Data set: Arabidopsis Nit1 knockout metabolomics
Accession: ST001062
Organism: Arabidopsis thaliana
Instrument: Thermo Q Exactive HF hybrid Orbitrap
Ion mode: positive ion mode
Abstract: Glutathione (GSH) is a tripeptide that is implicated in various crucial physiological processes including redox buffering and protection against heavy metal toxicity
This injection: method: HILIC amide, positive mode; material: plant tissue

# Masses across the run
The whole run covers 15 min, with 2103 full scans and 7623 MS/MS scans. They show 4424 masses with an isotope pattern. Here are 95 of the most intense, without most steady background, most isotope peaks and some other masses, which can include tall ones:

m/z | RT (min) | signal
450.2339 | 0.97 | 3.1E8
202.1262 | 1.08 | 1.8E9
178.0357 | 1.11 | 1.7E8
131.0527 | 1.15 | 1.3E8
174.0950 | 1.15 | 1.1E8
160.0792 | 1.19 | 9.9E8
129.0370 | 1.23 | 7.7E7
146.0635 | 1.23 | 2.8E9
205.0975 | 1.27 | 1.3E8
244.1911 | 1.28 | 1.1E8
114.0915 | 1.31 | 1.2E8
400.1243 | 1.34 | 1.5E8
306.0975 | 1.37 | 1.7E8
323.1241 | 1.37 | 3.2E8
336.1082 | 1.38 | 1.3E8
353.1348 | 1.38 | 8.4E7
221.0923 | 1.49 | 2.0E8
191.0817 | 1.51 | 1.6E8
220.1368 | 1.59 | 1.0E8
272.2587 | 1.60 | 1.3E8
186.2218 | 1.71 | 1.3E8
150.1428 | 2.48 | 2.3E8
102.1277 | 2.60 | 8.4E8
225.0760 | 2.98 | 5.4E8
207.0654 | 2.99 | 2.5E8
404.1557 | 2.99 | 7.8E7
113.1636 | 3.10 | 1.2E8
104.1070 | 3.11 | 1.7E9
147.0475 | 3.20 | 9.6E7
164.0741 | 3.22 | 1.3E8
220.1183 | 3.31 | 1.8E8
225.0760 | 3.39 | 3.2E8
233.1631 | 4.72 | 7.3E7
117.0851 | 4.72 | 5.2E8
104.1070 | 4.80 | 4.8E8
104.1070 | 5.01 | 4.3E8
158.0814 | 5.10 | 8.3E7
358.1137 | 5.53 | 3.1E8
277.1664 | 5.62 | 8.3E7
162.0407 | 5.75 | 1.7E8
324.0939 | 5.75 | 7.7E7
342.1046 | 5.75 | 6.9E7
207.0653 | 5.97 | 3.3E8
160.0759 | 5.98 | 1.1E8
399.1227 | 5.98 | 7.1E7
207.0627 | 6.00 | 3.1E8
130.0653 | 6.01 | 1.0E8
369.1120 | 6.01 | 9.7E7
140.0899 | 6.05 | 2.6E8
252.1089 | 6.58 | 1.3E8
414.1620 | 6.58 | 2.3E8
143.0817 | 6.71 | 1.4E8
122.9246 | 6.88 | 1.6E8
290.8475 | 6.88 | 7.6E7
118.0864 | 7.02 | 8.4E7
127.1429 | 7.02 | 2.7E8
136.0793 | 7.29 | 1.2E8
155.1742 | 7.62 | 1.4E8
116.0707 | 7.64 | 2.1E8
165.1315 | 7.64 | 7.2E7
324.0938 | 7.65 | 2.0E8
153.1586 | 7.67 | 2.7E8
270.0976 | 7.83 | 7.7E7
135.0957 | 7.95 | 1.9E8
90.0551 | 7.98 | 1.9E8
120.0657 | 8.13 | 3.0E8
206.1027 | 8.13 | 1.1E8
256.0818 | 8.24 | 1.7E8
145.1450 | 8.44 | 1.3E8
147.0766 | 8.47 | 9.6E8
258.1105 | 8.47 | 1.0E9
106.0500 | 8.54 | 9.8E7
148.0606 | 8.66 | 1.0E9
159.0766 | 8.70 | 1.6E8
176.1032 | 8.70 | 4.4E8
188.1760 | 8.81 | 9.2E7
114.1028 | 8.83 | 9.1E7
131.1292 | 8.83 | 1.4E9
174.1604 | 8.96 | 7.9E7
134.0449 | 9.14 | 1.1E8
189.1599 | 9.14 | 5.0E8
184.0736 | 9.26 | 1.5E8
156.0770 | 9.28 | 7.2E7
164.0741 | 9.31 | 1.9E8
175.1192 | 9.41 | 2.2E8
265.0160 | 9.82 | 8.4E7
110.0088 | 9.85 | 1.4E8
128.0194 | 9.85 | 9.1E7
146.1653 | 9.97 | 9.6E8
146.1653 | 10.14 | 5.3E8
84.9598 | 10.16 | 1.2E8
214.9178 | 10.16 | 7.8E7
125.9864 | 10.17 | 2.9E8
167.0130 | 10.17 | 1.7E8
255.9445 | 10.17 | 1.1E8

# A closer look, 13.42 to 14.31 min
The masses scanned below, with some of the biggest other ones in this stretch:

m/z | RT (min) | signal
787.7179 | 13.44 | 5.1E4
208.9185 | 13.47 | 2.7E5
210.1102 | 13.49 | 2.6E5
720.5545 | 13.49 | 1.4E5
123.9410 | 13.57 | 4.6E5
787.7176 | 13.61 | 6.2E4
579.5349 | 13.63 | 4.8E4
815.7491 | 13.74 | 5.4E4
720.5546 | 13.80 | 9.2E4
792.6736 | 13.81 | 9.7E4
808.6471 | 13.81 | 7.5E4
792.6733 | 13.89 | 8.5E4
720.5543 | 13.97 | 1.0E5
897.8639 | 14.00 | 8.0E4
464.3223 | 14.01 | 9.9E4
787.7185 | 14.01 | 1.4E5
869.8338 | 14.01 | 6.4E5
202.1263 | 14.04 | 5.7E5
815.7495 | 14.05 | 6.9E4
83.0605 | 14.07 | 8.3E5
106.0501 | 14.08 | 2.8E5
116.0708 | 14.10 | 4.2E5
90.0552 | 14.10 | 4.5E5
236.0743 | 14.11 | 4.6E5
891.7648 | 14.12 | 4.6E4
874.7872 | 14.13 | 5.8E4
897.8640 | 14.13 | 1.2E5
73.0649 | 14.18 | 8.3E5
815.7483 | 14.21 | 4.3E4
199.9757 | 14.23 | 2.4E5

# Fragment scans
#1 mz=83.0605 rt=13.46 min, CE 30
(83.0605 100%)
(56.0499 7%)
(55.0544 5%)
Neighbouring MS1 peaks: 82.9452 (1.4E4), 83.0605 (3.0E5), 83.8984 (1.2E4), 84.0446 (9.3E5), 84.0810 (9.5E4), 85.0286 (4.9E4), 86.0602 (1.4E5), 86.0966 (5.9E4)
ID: Likely formula C4H6N2 ([M+H]+, ion C4H7N2+). Estimated probability 0.93.
Possible structures for C4H6N2 [M+H]+ (probability):
  Fomepizole, Cc1cn[nH]c1 10%
  4-methylimidazole, Cc1cnc[nH]1 5%
  N-methylpyrazole, Cn1cccn1 4%
  5-methyl-1H-pyrazole, Cc1ccn[nH]1 3%
  1-Methylimidazole, Cn1ccnc1 3%
  none of these 75%

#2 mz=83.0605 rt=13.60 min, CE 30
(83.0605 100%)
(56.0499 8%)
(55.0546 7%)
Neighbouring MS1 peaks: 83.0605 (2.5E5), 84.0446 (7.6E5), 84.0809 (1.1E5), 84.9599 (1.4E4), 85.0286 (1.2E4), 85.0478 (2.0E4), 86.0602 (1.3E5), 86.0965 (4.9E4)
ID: Losses from the precursor: HCN to 56.0499. Likely formula C4H6N2 ([M+H]+, ion C4H7N2+). Estimated probability 0.93.
Possible structures for C4H6N2 [M+H]+ (probability):
  Fomepizole, Cc1cn[nH]c1 10%
  4-methylimidazole, Cc1cnc[nH]1 5%
  N-methylpyrazole, Cn1cccn1 4%
  5-methyl-1H-pyrazole, Cc1ccn[nH]1 3%
  1-Methylimidazole, Cn1ccnc1 3%
  none of these 75%

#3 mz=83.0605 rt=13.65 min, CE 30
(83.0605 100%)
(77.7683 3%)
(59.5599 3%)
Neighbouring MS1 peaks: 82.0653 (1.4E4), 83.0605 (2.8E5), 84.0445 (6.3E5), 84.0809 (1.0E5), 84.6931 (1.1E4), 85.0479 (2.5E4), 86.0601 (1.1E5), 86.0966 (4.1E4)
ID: The ion is C4H7N2+. A better scan would help confirm this.

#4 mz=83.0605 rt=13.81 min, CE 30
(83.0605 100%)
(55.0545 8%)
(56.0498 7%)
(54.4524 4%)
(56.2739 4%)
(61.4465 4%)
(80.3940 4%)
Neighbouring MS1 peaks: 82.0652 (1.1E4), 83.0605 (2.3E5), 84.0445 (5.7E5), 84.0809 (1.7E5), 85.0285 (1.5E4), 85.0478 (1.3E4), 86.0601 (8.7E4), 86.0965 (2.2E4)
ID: Losses from the precursor: HCN to 56.0498. Likely formula C4H6N2 ([M+H]+, ion C4H7N2+).

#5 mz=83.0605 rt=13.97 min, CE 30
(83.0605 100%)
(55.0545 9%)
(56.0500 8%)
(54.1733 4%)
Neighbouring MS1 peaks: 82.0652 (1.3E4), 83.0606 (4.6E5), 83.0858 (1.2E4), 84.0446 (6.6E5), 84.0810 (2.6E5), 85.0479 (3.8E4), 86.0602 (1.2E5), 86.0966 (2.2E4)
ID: Losses from the precursor: HCN to 56.0500. Likely formula C4H6N2 ([M+H]+, ion C4H7N2+).

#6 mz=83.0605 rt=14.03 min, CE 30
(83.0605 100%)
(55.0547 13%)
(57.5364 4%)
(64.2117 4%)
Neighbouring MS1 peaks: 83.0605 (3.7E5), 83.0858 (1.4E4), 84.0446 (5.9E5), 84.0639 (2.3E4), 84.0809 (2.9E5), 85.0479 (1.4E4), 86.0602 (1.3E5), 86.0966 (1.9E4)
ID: The ion is C4H7N2+. A better scan would help confirm this.

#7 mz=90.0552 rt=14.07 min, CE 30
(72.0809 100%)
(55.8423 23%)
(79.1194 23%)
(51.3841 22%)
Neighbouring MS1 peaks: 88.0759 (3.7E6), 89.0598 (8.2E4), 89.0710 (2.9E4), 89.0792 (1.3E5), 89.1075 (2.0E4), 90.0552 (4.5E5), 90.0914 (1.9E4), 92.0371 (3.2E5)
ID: The ion is C3H8NO2+. A better scan would help confirm this. Some main peaks are unassigned, so the spectrum may be mixed.

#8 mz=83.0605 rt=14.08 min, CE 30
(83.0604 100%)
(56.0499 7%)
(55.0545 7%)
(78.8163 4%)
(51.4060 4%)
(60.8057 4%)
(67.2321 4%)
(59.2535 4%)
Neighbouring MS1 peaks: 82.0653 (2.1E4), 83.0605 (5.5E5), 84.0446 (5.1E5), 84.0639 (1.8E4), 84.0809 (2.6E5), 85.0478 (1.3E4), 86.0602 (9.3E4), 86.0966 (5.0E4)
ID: Losses from the precursor: HCN to 56.0499. Likely formula C4H6N2 ([M+H]+, ion C4H7N2+).

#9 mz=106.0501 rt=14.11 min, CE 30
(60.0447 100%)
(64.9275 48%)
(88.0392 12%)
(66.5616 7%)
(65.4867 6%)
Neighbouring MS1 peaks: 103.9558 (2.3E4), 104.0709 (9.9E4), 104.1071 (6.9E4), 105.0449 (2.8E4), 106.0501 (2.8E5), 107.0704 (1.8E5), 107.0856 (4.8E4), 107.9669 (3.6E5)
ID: Losses from the precursor: H2O to 88.0392, CH2O2 to 60.0447. Assigned product ions: 88.0392 C3H6NO2+, 60.0447 C2H6NO+. Tentatively SERINE, NC(CO)C(=O)O (C3H7NO3, [M+H]+). Estimated probability 0.61.
Possible structures for C3H7NO3 [M+H]+ (probability):
  SERINE, NC(CO)C(=O)O 61%
  none of these 39%

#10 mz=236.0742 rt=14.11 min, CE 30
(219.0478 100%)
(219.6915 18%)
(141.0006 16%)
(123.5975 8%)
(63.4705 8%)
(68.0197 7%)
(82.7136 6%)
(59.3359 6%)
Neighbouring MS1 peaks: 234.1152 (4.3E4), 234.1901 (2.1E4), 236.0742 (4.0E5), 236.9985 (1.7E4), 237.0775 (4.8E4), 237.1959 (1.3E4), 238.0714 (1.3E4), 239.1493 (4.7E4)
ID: Losses from the precursor: NH3 to 219.0478. Peaks explained: 219.0478 C12H11O2S+, 141.0006 C6H5O2S+. The ion is C12H14NO2S+. Estimated probability 0.98.

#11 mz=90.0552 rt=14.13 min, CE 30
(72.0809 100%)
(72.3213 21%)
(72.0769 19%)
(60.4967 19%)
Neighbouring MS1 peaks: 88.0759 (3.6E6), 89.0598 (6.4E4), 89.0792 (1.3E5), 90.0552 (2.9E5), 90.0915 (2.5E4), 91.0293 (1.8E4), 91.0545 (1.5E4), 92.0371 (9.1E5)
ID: The ion is C3H8NO2+. A better scan would help confirm this. Some main peaks are unassigned, so the spectrum may be mixed.

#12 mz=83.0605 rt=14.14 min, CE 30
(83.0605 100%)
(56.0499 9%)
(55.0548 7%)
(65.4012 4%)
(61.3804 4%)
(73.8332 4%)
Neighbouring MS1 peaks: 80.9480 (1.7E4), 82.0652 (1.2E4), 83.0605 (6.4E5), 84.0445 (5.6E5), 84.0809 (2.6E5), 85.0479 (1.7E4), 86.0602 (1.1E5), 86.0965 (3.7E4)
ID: Losses from the precursor: HCN to 56.0499. Likely formula C4H6N2 ([M+H]+, ion C4H7N2+).

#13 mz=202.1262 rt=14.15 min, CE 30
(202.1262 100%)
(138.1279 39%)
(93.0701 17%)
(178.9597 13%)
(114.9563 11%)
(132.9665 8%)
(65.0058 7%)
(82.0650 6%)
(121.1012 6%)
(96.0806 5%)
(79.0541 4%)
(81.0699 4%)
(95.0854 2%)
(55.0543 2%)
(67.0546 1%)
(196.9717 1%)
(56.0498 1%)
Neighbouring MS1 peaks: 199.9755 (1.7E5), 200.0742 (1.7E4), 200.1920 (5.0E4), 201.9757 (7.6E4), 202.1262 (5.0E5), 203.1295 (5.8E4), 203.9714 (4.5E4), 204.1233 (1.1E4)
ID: Fragments: 138.1279 C9H16N+, 93.0701 C7H9+. Likely 9-methanesulfinylnonanenitrile, C[S+]([O-])CCCCCCCCC#N (C10H19NOS, [M+H]+). Estimated probability 0.78.
Possible structures for C10H19NOS [M+H]+ (probability):
  9-methanesulfinylnonanenitrile, C[S+]([O-])CCCCCCCCC#N 78%
  none of these 22%

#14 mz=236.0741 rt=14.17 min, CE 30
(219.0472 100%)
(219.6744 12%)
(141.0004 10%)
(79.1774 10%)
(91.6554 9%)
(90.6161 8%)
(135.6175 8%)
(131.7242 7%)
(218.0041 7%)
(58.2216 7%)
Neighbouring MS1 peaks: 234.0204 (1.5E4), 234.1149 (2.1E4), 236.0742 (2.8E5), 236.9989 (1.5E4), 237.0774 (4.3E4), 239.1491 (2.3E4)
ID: Losses from the precursor: NH3 to 219.0472. Fragment formulas: 219.0472 C12H11O2S+, 141.0004 C6H5O2S+. The ion is C12H14NO2S+. Estimated probability 0.92.

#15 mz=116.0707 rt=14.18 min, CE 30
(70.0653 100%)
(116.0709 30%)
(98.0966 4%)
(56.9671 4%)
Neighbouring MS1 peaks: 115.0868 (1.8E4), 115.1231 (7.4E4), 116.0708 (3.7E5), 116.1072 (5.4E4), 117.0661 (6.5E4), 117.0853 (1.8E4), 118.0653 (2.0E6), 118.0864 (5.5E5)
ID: Losses from the precursor: CH2O2 to 70.0653. Likely formula C5H9NO2 ([M+H]+, ion C5H10NO2+). Estimated probability 0.78.
Possible structures for C5H9NO2 [M+H]+ (probability):
  Proline, O=C(O)C1CCCN1 36%
  none of these 64%

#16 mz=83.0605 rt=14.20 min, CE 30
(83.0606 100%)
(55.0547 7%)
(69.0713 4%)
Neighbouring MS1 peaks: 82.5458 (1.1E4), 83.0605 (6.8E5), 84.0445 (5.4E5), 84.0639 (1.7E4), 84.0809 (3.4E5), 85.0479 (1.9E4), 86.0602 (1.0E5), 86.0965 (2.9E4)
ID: The ion is C4H7N2+. A better scan would help confirm this.

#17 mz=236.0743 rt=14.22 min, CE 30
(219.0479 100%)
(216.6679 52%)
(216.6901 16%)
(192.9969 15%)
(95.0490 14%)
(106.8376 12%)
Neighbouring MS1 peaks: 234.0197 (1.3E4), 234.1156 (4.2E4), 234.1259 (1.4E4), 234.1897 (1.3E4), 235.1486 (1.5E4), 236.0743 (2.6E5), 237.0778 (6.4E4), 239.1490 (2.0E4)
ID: Losses from the precursor: NH3 to 219.0479. Fragment formulas: 219.0479 C12H11O2S+, 95.0490 C6H7O+. The ion is C12H14NO2S+. Estimated probability 0.92.

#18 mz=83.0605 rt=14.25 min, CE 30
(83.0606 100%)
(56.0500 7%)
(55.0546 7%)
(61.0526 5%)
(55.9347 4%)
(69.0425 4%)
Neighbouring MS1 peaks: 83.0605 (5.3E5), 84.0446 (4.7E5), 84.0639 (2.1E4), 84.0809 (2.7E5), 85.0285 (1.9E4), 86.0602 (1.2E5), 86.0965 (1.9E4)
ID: Losses from the precursor: HCN to 56.0500. Likely formula C4H6N2 ([M+H]+, ion C4H7N2+).

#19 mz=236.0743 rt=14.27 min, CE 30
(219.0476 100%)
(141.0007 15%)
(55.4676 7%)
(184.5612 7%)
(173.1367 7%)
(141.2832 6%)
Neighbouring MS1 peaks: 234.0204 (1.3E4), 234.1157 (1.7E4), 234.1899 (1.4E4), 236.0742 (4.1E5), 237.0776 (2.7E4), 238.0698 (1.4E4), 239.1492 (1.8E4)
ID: Losses from the precursor: NH3 to 219.0476. Peaks explained: 219.0476 C12H11O2S+, 141.0007 C6H5O2S+. The ion is C12H14NO2S+. Estimated probability 0.94.

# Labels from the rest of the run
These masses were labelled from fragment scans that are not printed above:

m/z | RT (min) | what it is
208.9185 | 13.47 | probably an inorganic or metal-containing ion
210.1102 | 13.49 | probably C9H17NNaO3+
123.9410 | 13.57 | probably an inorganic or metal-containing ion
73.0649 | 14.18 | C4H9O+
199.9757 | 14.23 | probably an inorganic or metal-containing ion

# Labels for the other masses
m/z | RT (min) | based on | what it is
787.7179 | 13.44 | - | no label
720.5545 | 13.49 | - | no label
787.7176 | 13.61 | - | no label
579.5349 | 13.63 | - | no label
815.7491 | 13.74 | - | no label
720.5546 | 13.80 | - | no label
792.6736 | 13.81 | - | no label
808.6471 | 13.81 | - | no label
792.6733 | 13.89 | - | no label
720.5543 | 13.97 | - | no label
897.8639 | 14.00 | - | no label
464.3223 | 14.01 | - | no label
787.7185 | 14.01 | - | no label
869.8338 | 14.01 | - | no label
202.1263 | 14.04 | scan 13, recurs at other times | likely 9-methanesulfinylnonanenitrile, C10H19NOS [M+H]+ (perhaps background, or a peak's tail)
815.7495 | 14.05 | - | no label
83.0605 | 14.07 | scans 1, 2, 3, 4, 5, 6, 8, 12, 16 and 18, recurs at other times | probably C4H6N2 [M+H]+ (perhaps background, or a peak's tail)
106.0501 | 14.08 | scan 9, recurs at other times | tentatively SERINE, C3H7NO3 [M+H]+ (perhaps background, or a peak's tail)
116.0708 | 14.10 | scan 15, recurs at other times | probably C5H9NO2 [M+H]+ (perhaps background, or a peak's tail)
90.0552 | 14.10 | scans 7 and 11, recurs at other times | probably C3H8NO2+ (the spectrum may be mixed) (perhaps background, or a peak's tail)
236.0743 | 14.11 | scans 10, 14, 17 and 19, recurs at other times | C12H14NO2S+ (perhaps background, or a peak's tail)
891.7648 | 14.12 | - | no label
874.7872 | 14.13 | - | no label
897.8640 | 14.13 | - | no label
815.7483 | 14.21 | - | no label